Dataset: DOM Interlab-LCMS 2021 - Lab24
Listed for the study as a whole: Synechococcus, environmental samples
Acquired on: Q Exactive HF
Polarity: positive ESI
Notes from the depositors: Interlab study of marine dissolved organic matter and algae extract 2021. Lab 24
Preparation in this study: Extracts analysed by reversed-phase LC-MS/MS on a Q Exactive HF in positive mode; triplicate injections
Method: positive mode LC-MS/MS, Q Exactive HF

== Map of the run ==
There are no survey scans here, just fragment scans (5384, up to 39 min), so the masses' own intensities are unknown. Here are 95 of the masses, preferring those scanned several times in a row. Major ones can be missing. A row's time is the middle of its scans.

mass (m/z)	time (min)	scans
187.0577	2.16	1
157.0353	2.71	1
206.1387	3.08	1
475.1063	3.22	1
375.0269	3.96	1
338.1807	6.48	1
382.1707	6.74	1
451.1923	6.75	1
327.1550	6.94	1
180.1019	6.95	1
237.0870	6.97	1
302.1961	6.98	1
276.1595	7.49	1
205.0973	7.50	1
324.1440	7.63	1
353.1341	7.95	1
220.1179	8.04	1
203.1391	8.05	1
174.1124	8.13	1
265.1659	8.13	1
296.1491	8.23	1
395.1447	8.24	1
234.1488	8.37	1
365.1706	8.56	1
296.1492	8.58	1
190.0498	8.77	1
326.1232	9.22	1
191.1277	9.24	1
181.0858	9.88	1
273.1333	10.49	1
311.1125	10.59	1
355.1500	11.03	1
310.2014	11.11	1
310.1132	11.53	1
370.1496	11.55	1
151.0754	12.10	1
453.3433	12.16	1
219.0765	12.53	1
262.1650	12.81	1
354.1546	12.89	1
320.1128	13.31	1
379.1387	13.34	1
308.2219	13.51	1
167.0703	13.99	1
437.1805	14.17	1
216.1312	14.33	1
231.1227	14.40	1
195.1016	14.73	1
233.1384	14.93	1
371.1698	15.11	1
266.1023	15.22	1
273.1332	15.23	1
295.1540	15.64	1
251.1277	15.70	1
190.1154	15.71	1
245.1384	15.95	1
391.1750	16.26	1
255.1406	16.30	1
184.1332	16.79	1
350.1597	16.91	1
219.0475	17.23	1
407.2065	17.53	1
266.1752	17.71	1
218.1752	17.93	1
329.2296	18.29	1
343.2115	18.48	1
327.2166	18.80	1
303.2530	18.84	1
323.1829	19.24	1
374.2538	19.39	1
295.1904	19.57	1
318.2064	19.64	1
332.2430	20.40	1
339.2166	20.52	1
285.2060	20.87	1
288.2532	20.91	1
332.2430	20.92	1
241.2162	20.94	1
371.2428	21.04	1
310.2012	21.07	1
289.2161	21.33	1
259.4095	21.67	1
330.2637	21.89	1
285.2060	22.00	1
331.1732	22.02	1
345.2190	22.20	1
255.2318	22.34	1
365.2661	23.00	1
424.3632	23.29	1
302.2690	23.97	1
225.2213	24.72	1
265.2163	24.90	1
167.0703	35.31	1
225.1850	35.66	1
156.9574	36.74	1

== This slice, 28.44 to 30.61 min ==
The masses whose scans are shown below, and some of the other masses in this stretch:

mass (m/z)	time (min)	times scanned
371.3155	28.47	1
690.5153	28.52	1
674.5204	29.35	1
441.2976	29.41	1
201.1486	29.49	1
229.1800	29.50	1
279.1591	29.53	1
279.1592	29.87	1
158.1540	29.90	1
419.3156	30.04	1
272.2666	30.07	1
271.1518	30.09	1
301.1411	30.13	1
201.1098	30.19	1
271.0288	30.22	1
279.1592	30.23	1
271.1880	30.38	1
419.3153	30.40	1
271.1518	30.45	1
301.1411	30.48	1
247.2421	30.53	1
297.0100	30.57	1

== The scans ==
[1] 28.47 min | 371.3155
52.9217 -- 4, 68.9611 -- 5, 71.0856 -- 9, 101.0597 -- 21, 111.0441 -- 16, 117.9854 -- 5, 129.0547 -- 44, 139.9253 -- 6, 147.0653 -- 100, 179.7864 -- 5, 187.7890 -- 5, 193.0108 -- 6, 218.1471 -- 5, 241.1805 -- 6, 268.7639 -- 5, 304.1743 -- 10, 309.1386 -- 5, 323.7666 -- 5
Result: Likely Di(2-ethylhexyl) adipate, CCCCC(CC)COC(=O)CCCCC(=O)OCC(CC)CCCC (C22H42O4, [M+H]+). Class: Fatty Acyls.
Structure candidates for C22H42O4 [M+H]+, most likely first: Di(2-ethylhexyl) adipate, CCCCC(CC)COC(=O)CCCCC(=O)OCC(CC)CCCC 0.84; something else 0.16
Peak assignments: 241.1805 C14H25O3+ (piece *C(=O)CCCCC(=O)OCC(CC)CCCC); 147.0653 C6H11O4+; 129.0547 C6H9O3+; 111.0441 C6H7O2+; 101.0597 C5H9O2+; 71.0856 C5H11+

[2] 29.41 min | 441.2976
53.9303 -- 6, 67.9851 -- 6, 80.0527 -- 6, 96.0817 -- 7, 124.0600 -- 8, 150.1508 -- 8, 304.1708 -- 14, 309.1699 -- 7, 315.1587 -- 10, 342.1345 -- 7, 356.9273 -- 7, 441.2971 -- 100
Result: The ion is C26H42NaO4+. Another ion of the same compound would help confirm this.

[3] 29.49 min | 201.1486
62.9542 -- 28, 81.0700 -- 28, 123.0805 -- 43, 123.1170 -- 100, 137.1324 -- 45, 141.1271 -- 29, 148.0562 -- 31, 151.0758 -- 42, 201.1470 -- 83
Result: Ion C11H21O3+, likely [M+H]+ of C11H20O3; structure open.
Peak assignments: 201.1470 precursor; 141.1271 C9H17O+ loss of C2H4O2; 137.1324 C10H17+ loss of CH2O2 + H2O; 123.1170 C9H15+ loss of C2H6O3; 123.0805 C8H11O+; 81.0700 C6H9+ loss of C5H12O3

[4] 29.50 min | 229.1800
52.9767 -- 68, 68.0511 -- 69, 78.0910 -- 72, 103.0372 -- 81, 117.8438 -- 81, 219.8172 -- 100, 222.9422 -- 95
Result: Best ion formula, uncertain: C13H25O3+. A better scan would help confirm this.

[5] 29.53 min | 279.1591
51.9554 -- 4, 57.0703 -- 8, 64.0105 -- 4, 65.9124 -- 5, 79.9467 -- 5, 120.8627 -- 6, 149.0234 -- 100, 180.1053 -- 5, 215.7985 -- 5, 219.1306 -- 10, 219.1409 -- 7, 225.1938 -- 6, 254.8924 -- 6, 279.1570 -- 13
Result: Ion C16H23O4+, likely [M+H]+ of C16H22O4; structure open. Class: Benzene and substituted derivatives.
Peak assignments: 279.1570 precursor; 149.0234 C8H5O3+ loss of C8H18O; 57.0703 C4H9+

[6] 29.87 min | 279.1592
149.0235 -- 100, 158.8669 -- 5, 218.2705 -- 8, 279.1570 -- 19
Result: Ion C16H23O4+, likely [M+H]+ of C16H22O4; structure open. Class: Benzene and substituted derivatives.
Structure candidates for C16H22O4 [M+H]+, most likely first: Dibutyl phthalate, CCCCOC(=O)c1ccccc1C(=O)OCCCC 0.26; Octyl hydrogen phthalate, CCCCCCCCOC(=O)c1ccccc1C(=O)O 0.06; Diisobutyl phthalate, CC(C)COC(=O)c1ccccc1C(=O)OCC(C)C 0.06; something else 0.62
Peak assignments: 279.1570 precursor; 149.0235 C8H5O3+ loss of C8H18O

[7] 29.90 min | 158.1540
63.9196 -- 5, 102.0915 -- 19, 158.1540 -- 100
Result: Ion C9H20NO+, likely [M+H]+ of C9H19NO; structure open. A better scan would help confirm this.
Peak assignments: 158.1540 precursor; 102.0915 C5H12NO+ loss of C4H8

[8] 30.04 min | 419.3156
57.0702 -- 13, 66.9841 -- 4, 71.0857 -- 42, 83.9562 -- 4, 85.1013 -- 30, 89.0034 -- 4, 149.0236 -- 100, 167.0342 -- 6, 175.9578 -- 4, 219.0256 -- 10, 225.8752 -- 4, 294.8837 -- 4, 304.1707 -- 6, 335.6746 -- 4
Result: Formula candidates: C26H43O4+ 0.89. If right, neutral C26H42O4, [M+H]+. Assuming C26H43O4+: fragment formulas: 167.0342 C8H7O4+, 149.0236 C8H5O3+, 85.1013 C6H13+, 71.0857 C5H11+, 57.0702 C4H9+.

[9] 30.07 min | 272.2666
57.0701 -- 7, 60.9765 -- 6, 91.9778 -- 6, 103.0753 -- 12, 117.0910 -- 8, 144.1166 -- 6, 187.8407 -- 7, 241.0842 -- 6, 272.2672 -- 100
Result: Best ion formula, uncertain: C17H35O2+. The selected precursor is its M+1 isotope peak.

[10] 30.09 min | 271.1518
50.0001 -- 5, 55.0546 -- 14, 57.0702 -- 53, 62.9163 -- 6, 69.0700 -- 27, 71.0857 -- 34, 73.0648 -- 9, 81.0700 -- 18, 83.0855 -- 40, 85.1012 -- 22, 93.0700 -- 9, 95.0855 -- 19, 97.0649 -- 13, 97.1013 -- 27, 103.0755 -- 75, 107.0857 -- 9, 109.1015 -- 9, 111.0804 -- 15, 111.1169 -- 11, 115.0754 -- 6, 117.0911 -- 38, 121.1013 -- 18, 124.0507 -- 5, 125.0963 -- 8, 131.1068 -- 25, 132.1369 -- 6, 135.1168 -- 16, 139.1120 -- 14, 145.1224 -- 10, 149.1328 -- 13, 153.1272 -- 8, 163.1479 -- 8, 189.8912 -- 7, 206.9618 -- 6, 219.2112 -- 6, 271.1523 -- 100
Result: Formula candidates: C12H24NaO5+ 0.15. By mass alone: 163.1479 C12H19+, 153.1272 C10H17O+, 145.1224 C8H17O2+, 135.1168 C10H15+, 131.1068 C7H15O2+, 124.0507 C5H6N3O+, 121.1013 C9H13+, 117.0911 C6H13O2+, 115.0754 C6H11O2+, 111.1169 C8H15+, 109.1015 C8H13+, 107.0857 C8H11+, 103.0755 C5H11O2+, 97.1013 C7H13+, 95.0855 C7H11+, 93.0700 C7H9+, 85.1012 C6H13+, 83.0855 C6H11+, 81.0700 C6H9+, 73.0648 C4H9O+, 71.0857 C5H11+, 69.0700 C5H9+, 57.0702 C4H9+, 55.0546 C4H7+.

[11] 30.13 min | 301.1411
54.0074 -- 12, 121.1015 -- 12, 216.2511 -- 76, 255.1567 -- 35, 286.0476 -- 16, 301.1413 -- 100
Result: The ion is C16H22NaO4+. Another ion of the same compound would help confirm this.

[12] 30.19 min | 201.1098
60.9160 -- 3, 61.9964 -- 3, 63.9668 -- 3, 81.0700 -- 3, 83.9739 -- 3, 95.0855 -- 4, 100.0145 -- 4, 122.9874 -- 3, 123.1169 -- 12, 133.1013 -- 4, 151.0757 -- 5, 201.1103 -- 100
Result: Unassigned.

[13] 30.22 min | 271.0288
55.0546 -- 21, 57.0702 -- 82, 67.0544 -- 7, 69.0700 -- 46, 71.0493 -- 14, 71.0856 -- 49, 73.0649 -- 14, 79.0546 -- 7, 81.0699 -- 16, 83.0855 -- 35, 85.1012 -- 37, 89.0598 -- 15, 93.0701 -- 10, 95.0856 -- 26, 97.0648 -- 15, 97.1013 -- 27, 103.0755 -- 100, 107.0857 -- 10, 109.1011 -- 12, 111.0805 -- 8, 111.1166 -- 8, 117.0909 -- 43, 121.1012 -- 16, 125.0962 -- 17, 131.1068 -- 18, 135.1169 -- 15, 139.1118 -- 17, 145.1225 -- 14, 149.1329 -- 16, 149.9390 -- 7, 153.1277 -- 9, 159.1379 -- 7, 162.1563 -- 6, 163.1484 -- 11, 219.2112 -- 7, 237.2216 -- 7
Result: By mass alone: 97.0648 C6H9O+, 93.0701 C7H9+, 81.0699 C6H9+, 79.0546 C6H7+, 71.0493 C4H7O+, 69.0700 C5H9+, 67.0544 C5H7+, 57.0702 C4H9+, 55.0546 C4H7+.

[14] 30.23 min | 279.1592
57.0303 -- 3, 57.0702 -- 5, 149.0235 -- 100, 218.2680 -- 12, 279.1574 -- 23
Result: Ion C16H23O4+, likely [M+H]+ of C16H22O4; structure open. Class: Benzene and substituted derivatives.
Peak assignments: 279.1574 precursor; 149.0235 C8H5O3+ loss of C8H18O; 57.0702 C4H9+

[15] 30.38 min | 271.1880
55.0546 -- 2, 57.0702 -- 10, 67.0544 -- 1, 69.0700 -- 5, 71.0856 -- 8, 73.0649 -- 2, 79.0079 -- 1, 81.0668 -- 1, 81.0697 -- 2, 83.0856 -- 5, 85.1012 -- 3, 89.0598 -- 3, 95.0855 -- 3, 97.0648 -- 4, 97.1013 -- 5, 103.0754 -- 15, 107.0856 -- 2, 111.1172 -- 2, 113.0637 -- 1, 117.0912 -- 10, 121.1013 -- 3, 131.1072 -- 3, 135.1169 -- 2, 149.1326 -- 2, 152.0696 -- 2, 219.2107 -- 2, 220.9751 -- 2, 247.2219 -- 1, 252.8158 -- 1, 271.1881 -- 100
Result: Formula candidates: C13H28NaO4+ 0.10. By mass alone: 131.1072 C7H15O2+, 117.0912 C6H13O2+, 103.0754 C5H11O2+, 89.0598 C4H9O2+, 85.1012 C6H13+, 73.0649 C4H9O+, 71.0856 C5H11+, 69.0700 C5H9+, 67.0544 C5H7+, 57.0702 C4H9+, 55.0546 C4H7+. Commonly read as 89.0598 (polyethylene glycol unit), though other structures fit.

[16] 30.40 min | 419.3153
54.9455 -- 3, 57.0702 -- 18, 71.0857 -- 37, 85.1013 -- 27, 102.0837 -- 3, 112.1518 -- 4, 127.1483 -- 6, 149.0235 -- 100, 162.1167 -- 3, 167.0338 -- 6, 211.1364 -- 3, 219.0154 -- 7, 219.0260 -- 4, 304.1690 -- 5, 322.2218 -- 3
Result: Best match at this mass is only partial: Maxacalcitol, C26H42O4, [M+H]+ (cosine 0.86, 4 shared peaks). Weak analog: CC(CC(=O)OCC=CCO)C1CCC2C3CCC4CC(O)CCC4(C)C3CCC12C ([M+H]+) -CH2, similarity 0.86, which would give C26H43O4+. Formula candidates: C26H43O4+ 0.80. If right, neutral C26H42O4, [M+H]+. Assuming C26H43O4+: assigned ions: 167.0338 C8H7O4+, 149.0235 C8H5O3+, 127.1483 C9H19+, 85.1013 C6H13+, 71.0857 C5H11+, 57.0702 C4H9+.

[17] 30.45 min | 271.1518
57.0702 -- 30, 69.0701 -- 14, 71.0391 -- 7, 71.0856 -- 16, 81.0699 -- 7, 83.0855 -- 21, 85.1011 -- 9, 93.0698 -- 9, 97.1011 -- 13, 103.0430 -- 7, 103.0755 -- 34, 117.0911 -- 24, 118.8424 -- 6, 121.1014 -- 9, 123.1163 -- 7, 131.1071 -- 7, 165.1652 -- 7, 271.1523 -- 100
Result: Formula candidates: C12H24NaO5+ 0.22. By mass alone: 131.1071 C7H15O2+, 121.1014 C9H13+, 117.0911 C6H13O2+, 103.0755 C5H11O2+, 97.1011 C7H13+, 93.0698 C7H9+, 85.1011 C6H13+, 83.0855 C6H11+, 81.0699 C6H9+, 71.0856 C5H11+, 69.0701 C5H9+, 57.0702 C4H9+.

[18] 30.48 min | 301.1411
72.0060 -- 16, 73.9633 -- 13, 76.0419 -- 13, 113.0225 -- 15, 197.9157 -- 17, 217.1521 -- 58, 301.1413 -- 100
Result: Best ion formula, uncertain: C16H22NaO4+. Another ion of the same compound would help confirm this.

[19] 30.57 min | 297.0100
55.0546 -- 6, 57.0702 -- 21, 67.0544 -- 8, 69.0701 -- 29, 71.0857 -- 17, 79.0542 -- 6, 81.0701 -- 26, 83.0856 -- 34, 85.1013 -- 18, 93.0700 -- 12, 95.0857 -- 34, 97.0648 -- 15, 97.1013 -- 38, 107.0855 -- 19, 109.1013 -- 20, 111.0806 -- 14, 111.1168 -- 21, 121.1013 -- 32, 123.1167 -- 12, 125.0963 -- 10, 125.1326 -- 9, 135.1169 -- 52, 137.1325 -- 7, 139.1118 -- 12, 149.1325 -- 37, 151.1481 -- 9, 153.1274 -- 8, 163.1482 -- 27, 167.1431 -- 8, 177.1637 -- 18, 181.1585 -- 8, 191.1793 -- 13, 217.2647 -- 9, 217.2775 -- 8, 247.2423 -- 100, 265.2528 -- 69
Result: By mass alone: 95.0857 C7H11+, 93.0700 C7H9+, 85.1013 C6H13+, 83.0856 C6H11+, 81.0701 C6H9+, 79.0542 C6H7+, 71.0857 C5H11+, 69.0701 C5H9+, 67.0544 C5H7+, 57.0702 C4H9+, 55.0546 C4H7+.

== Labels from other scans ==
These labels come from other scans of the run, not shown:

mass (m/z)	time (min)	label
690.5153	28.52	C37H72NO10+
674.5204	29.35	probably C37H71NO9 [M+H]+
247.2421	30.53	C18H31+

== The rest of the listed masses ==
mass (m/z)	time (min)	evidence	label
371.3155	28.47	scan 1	likely Di(2-ethylhexyl) adipate, C22H42O4 [M+H]+, usually a lab contaminant
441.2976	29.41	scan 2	probably C26H42NaO4+
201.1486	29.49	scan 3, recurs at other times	probably C11H20O3 [M+H]+ (perhaps background, or a peak's tail)
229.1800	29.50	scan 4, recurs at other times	tentatively C13H25O3+ (perhaps background, or a peak's tail)
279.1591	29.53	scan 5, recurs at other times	probably C16H22O4 [M+H]+ (perhaps background, or a peak's tail)
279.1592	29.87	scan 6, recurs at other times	probably C16H22O4 [M+H]+ (perhaps background, or a peak's tail)
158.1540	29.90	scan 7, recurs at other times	probably C9H19NO [M+H]+ (perhaps background, or a peak's tail)
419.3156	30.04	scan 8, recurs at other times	no label (perhaps background, or a peak's tail)
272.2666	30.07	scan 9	perhaps an isotope peak of C17H35O2+
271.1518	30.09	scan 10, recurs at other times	no label (perhaps background, or a peak's tail)
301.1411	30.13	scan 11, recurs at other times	probably C16H22NaO4+ (perhaps background, or a peak's tail)
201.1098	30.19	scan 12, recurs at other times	no label (perhaps background, or a peak's tail)
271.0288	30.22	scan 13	no label
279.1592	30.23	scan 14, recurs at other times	probably C16H22O4 [M+H]+ (perhaps background, or a peak's tail)
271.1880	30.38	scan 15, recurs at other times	no label (perhaps background, or a peak's tail)
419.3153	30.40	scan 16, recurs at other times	no label (perhaps background, or a peak's tail)
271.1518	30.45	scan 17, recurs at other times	no label (perhaps background, or a peak's tail)
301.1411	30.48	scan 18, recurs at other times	tentatively C16H22NaO4+ (perhaps background, or a peak's tail)
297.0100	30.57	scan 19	no label